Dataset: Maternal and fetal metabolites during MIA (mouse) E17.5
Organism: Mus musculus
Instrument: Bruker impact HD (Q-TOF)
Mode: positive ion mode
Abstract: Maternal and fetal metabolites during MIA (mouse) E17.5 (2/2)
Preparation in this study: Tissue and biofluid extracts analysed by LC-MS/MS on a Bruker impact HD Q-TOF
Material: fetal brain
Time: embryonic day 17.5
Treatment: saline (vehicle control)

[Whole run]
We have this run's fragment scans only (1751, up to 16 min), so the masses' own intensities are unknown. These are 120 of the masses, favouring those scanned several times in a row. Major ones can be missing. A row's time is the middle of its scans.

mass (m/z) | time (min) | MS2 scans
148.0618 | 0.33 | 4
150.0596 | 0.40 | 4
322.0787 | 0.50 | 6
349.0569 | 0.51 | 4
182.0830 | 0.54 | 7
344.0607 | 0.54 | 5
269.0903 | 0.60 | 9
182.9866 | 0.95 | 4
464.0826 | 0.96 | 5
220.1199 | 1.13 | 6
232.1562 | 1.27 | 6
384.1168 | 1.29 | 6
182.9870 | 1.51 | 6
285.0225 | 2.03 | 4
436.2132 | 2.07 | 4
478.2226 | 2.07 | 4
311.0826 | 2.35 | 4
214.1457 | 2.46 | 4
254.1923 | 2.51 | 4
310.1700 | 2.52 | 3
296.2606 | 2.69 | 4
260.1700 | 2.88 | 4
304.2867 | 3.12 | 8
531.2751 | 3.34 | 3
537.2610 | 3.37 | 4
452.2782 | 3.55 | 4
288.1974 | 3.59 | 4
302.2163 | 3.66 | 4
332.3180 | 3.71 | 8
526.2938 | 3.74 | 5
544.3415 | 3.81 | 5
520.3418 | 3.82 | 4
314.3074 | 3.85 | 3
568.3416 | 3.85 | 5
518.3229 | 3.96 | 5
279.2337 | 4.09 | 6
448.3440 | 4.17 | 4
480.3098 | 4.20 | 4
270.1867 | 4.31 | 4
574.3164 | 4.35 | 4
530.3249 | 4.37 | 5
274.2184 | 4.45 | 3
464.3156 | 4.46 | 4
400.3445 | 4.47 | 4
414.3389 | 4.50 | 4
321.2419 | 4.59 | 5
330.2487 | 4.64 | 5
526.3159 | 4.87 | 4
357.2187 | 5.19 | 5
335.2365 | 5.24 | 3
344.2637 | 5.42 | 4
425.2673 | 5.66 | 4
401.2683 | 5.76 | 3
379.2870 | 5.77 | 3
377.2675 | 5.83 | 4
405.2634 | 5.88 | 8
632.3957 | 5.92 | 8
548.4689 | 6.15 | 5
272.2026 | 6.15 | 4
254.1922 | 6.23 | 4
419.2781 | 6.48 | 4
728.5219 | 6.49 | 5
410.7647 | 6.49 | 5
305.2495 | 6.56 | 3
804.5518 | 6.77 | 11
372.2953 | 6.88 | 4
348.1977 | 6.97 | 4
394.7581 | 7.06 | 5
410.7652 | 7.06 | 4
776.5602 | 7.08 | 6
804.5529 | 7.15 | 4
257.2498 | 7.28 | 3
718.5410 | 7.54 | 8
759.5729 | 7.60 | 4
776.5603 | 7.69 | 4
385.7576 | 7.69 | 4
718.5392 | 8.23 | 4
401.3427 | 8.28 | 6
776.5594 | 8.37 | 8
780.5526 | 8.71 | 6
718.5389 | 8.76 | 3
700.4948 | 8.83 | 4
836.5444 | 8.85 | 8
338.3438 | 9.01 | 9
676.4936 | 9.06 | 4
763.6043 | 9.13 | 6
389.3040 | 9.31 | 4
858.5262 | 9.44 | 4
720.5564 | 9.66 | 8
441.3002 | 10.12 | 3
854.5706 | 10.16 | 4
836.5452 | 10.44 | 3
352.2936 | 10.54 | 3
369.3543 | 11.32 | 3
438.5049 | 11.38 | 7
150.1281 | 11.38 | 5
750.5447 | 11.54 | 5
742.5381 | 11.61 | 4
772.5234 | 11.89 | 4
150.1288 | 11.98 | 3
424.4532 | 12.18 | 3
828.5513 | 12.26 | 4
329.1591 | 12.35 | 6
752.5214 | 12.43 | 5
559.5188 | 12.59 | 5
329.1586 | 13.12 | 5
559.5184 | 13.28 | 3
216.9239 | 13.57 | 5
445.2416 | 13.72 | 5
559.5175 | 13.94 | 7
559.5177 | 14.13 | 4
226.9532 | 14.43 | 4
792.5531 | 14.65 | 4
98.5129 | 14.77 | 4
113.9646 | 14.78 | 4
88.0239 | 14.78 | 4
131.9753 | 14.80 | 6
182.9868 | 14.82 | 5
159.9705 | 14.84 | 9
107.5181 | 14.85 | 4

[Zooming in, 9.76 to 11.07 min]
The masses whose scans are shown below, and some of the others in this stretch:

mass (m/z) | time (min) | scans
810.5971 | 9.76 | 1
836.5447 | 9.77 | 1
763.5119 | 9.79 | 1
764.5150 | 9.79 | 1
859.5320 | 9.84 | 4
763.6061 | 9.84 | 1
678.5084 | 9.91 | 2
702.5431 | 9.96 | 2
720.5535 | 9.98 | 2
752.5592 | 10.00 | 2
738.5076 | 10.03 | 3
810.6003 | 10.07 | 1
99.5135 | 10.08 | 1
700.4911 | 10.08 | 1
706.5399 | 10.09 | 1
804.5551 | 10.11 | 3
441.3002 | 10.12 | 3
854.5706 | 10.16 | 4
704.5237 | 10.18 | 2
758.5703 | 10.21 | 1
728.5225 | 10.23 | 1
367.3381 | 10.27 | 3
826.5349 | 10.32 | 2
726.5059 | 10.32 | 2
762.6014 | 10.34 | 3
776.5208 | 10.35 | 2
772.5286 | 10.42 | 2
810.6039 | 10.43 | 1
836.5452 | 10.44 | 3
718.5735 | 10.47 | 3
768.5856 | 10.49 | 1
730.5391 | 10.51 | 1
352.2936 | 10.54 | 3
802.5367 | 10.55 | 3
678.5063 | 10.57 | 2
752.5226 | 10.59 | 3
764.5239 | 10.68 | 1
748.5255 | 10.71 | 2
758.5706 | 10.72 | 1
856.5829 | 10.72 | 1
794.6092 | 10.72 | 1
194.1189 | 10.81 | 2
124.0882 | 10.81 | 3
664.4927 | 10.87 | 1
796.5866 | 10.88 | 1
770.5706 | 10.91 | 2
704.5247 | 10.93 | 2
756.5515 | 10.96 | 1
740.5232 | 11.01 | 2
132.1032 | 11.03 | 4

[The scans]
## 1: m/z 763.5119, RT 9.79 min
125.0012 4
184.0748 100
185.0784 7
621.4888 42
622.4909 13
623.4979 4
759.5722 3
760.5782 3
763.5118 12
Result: Best ion formula, uncertain: C43H73NO8P+. What was isolated is the M+1 isotope of that ion.

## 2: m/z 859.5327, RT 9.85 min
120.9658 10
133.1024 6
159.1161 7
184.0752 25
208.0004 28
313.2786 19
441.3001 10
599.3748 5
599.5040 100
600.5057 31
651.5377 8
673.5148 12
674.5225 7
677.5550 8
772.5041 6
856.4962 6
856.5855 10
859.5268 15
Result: Best ion formula, uncertain: C45H80O13P+. This scan alone may not settle the call.

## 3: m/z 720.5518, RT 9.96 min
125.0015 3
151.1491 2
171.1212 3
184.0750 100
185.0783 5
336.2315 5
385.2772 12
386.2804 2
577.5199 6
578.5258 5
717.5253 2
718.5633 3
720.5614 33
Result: Probably PC 31:0, C39H78NO8P, as [M+H]+.

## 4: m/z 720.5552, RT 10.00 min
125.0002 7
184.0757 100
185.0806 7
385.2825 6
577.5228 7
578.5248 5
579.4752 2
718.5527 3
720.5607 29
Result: Fragment formulas: 577.5228 C37H69O4+, 184.0757 C5H15NO4P+, 125.0002 C2H6O4P+. Lipid: PC 31:0 (C39H78NO8P, [M+H]+).

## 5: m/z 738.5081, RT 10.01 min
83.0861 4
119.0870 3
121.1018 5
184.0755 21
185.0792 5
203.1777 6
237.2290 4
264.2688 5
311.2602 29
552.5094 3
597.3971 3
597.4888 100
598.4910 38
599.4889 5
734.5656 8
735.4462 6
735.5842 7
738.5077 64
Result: Fragments: 311.2602 C19H35O3+, 184.0755 C5H15NO4P+, 121.1018 C9H13+. Ion formula C41H73NO8P+; adduct and structure open.

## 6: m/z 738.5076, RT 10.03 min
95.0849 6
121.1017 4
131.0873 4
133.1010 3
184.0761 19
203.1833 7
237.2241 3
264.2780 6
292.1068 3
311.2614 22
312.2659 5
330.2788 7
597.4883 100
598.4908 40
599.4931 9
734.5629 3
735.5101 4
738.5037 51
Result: Precursor ion composition C41H73NO8P+; no structure assigned.

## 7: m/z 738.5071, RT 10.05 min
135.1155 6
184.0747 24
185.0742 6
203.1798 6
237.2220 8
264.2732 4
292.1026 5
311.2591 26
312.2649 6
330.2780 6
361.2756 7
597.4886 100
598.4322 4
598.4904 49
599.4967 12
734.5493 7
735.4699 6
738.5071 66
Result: Level 4: C41H73NO8P+.

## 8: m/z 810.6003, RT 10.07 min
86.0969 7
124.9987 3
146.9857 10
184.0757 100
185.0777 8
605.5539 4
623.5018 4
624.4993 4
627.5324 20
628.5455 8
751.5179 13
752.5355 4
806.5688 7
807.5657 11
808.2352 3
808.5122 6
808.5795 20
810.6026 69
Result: Fragments: 184.0757 C5H15NO4P+, 146.9857 C4H4O4P+. Ion C46H85NO8P+, likely [M+H]+ of C46H84NO8P; structure open. Class: Glycerophospholipids.

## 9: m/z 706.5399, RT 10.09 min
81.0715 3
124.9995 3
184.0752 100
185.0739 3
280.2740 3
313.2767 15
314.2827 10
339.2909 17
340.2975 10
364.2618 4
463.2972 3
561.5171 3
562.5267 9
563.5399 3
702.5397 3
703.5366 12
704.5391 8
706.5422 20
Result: Fragment formulas: 339.2909 C21H39O3+, 313.2767 C19H37O3+, 184.0752 C5H15NO4P+. Level 3: PC 30:0 | C38H76NO8P | [M+H]+.

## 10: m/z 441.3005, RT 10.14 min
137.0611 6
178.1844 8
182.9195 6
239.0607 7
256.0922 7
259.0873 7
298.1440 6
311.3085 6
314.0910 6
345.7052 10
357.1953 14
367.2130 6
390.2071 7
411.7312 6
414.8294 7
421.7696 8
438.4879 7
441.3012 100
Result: Best ion formula, uncertain: C26H42NaO4+. Another ion of the same compound would help confirm this.

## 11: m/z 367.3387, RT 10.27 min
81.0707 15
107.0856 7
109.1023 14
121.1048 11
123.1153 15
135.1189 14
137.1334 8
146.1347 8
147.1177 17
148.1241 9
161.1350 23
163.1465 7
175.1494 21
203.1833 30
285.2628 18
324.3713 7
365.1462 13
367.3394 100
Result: Best ion formula, uncertain: C27H43+. This scan alone may not settle the call.

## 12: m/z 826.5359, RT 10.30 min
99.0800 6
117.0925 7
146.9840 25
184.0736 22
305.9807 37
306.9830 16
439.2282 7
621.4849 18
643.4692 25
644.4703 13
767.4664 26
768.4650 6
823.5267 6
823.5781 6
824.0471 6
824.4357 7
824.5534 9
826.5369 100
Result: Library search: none. Formula: undetermined. Mass differences fit C3H9N to 767.4664. Small ions: 117.0925 C6H13O2+.

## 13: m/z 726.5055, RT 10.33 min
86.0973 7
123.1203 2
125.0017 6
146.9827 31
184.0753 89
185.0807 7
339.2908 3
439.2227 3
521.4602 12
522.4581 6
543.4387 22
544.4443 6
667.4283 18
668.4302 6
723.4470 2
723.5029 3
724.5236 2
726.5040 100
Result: Fragments: 146.9827 C2H5NaO4P+, 125.0017 C2H6O4P+. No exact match. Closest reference: PC 36:1 ([M+Na]+ 810.5983), shifted by -84.0939 (-C6H12). (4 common, 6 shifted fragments) That gives C38H74NO8P ([M+Na]+). Treat the relationship as a lead only.

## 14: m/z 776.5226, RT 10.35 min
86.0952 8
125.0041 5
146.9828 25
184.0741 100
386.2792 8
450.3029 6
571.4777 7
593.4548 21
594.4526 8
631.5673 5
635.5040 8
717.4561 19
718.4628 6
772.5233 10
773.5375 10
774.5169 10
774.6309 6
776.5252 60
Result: Best ion formula, uncertain: C44H75NO8P+. Class: Glycerophospholipids.

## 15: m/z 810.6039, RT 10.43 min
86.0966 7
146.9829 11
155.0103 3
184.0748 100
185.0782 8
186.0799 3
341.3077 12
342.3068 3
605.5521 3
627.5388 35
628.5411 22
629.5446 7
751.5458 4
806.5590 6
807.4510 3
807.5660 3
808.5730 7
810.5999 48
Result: Ion C46H85NO8P+, likely [M+H]+ of C46H84NO8P; structure open. Class: Glycerophospholipids.

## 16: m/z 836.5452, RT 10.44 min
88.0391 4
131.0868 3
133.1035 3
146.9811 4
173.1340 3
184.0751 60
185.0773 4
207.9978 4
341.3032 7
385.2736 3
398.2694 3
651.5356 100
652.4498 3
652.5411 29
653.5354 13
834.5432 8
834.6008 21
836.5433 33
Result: Peaks explained: 184.0751 C5H15NO4P+, 88.0391 C3H6NO2+. Ion formula C46H79NO10P+; adduct and structure open.

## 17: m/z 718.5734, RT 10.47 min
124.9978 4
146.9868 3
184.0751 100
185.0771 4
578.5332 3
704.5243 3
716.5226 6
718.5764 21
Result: Ion C40H81NO7P+, likely [M+H]+ of C40H80NO7P; structure open. Class: Glycerophospholipids.

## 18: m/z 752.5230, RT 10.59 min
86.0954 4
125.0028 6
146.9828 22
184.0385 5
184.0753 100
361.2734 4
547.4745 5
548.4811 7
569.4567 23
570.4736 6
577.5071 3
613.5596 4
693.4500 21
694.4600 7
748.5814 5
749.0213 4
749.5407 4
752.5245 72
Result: Ion formula C40H76NNaO8P+; adduct and structure open. Class: Glycerophospholipids. This scan alone may not settle the call.

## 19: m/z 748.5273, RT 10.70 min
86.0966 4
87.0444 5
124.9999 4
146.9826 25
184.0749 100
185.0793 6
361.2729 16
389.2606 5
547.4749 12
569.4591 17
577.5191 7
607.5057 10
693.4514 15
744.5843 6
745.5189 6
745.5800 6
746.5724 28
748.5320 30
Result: Best ion formula, uncertain: C43H75NO7P+. Class: Glycerophospholipids.

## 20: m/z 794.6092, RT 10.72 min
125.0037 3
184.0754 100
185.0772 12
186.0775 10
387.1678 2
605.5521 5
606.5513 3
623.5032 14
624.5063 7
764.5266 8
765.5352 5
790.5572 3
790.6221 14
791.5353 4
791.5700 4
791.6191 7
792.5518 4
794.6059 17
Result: ether phosphatidylcholine; PC O-38:5; C46H84NO7P; [M+H]+.

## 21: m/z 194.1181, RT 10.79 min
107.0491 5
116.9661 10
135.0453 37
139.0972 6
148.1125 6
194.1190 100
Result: Assigned product ions: 148.1125 C10H14N+, 135.0453 C8H7O2+. Ion C11H16NO2+, likely [M+H]+ of C11H15NO2; structure open.
Structure candidates for C11H15NO2 [M+H]+, most likely first:
2-phenyl-2-(propylamino)acetic acid, CCCNC(C(=O)O)c1ccccc1 (43%)
other (57%)

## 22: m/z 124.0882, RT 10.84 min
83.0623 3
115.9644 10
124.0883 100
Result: Best ion formula, uncertain: C6H10N3+. This scan alone may not settle the call.

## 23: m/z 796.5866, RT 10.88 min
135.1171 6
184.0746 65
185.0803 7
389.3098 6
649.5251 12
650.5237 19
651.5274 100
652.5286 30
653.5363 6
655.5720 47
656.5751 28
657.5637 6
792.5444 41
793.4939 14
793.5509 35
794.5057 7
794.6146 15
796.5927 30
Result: Fragment formulas: 655.5720 C43H75O4+, 184.0746 C5H15NO4P+. Ion formula C45H83NO8P+; adduct and structure open. Class: Glycerophospholipids.

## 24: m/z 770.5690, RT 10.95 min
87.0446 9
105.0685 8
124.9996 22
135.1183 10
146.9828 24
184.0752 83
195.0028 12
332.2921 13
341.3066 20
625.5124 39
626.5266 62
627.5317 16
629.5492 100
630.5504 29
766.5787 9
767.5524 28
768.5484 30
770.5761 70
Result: Fragments: 341.3066 C21H41O3+, 184.0752 C5H15NO4P+, 135.1183 C10H15+, 87.0446 C4H7O2+. Best ion formula, uncertain: C43H81NO8P+. Class: Glycerophospholipids.

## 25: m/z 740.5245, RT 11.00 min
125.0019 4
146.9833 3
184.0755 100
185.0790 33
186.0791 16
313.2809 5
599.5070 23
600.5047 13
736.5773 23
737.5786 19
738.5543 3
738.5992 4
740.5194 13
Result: Ion formula C41H75NO8P+; adduct and structure open. Class: Glycerophospholipids. This scan alone may not settle the call.

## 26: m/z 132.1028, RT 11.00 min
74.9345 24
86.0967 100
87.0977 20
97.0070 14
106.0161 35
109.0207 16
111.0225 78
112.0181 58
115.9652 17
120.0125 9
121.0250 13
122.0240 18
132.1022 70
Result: Ion C6H14NO2+, likely [M+H]+ of C6H13NO2; structure open. Much of the strong signal is not assigned to this ion.

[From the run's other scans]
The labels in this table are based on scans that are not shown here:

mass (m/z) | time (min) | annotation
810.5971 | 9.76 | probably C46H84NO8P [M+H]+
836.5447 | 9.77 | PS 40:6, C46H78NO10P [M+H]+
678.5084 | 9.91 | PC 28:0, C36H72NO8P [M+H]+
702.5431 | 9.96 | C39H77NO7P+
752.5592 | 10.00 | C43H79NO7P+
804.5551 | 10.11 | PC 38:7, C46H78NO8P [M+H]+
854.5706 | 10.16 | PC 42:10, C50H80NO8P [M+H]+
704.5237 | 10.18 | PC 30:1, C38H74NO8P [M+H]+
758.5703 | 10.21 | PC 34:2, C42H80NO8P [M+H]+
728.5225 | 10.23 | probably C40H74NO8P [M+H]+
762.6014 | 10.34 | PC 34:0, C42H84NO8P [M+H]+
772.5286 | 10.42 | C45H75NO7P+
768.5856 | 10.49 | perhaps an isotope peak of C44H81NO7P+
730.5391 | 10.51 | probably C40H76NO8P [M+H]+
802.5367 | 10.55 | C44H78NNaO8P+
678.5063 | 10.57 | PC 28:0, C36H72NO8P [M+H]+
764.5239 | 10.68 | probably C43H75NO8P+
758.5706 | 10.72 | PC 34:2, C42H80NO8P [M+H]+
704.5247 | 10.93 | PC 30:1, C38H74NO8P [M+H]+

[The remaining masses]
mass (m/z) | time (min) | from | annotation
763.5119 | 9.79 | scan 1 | perhaps an isotope peak of C43H73NO8P+
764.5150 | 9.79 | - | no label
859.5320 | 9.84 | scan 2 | tentatively C45H80O13P+
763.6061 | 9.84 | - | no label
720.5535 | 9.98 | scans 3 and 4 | likely PC 31:0, C39H78NO8P [M+H]+
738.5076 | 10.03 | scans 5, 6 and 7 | probably C41H73NO8P+
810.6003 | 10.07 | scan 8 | probably C46H84NO8P [M+H]+
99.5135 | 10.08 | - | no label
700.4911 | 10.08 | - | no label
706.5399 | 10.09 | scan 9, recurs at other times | PC 30:0, C38H76NO8P [M+H]+ (perhaps background, or a peak's tail)
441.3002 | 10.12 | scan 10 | tentatively C26H42NaO4+
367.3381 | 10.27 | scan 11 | tentatively C27H43+
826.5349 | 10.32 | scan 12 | no label
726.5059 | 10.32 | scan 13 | probably C38H74NO8P [M+Na]+
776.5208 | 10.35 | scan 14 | tentatively C44H75NO8P+
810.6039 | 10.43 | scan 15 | probably C46H84NO8P [M+H]+
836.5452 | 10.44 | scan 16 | probably C46H79NO10P+
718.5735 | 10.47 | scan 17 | probably C40H80NO7P [M+H]+
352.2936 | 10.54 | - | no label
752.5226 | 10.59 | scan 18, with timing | probably [M+Na]+ of the molecule that gives 730.5391 (C40H76NO8P)
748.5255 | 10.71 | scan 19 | tentatively C43H75NO7P+
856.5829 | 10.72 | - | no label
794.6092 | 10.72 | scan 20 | PC O-38:5, C46H84NO7P [M+H]+
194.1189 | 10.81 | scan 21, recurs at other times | probably C11H15NO2 [M+H]+ (perhaps background, or a peak's tail)
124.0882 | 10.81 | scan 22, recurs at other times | tentatively C6H10N3+ (perhaps background, or a peak's tail)
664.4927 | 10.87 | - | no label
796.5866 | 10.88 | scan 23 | C45H83NO8P+
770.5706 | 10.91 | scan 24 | tentatively C43H81NO8P+
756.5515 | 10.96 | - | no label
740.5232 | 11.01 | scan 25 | probably C41H75NO8P+
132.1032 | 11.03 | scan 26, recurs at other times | probably C6H13NO2 [M+H]+ (the spectrum may be mixed) (perhaps background, or a peak's tail)

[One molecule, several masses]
- At 10.51 min, 2 masses probably come from one molecule, C40H76NO8P: 730.5391 [M+H]+ and 752.5226 [M+Na]+.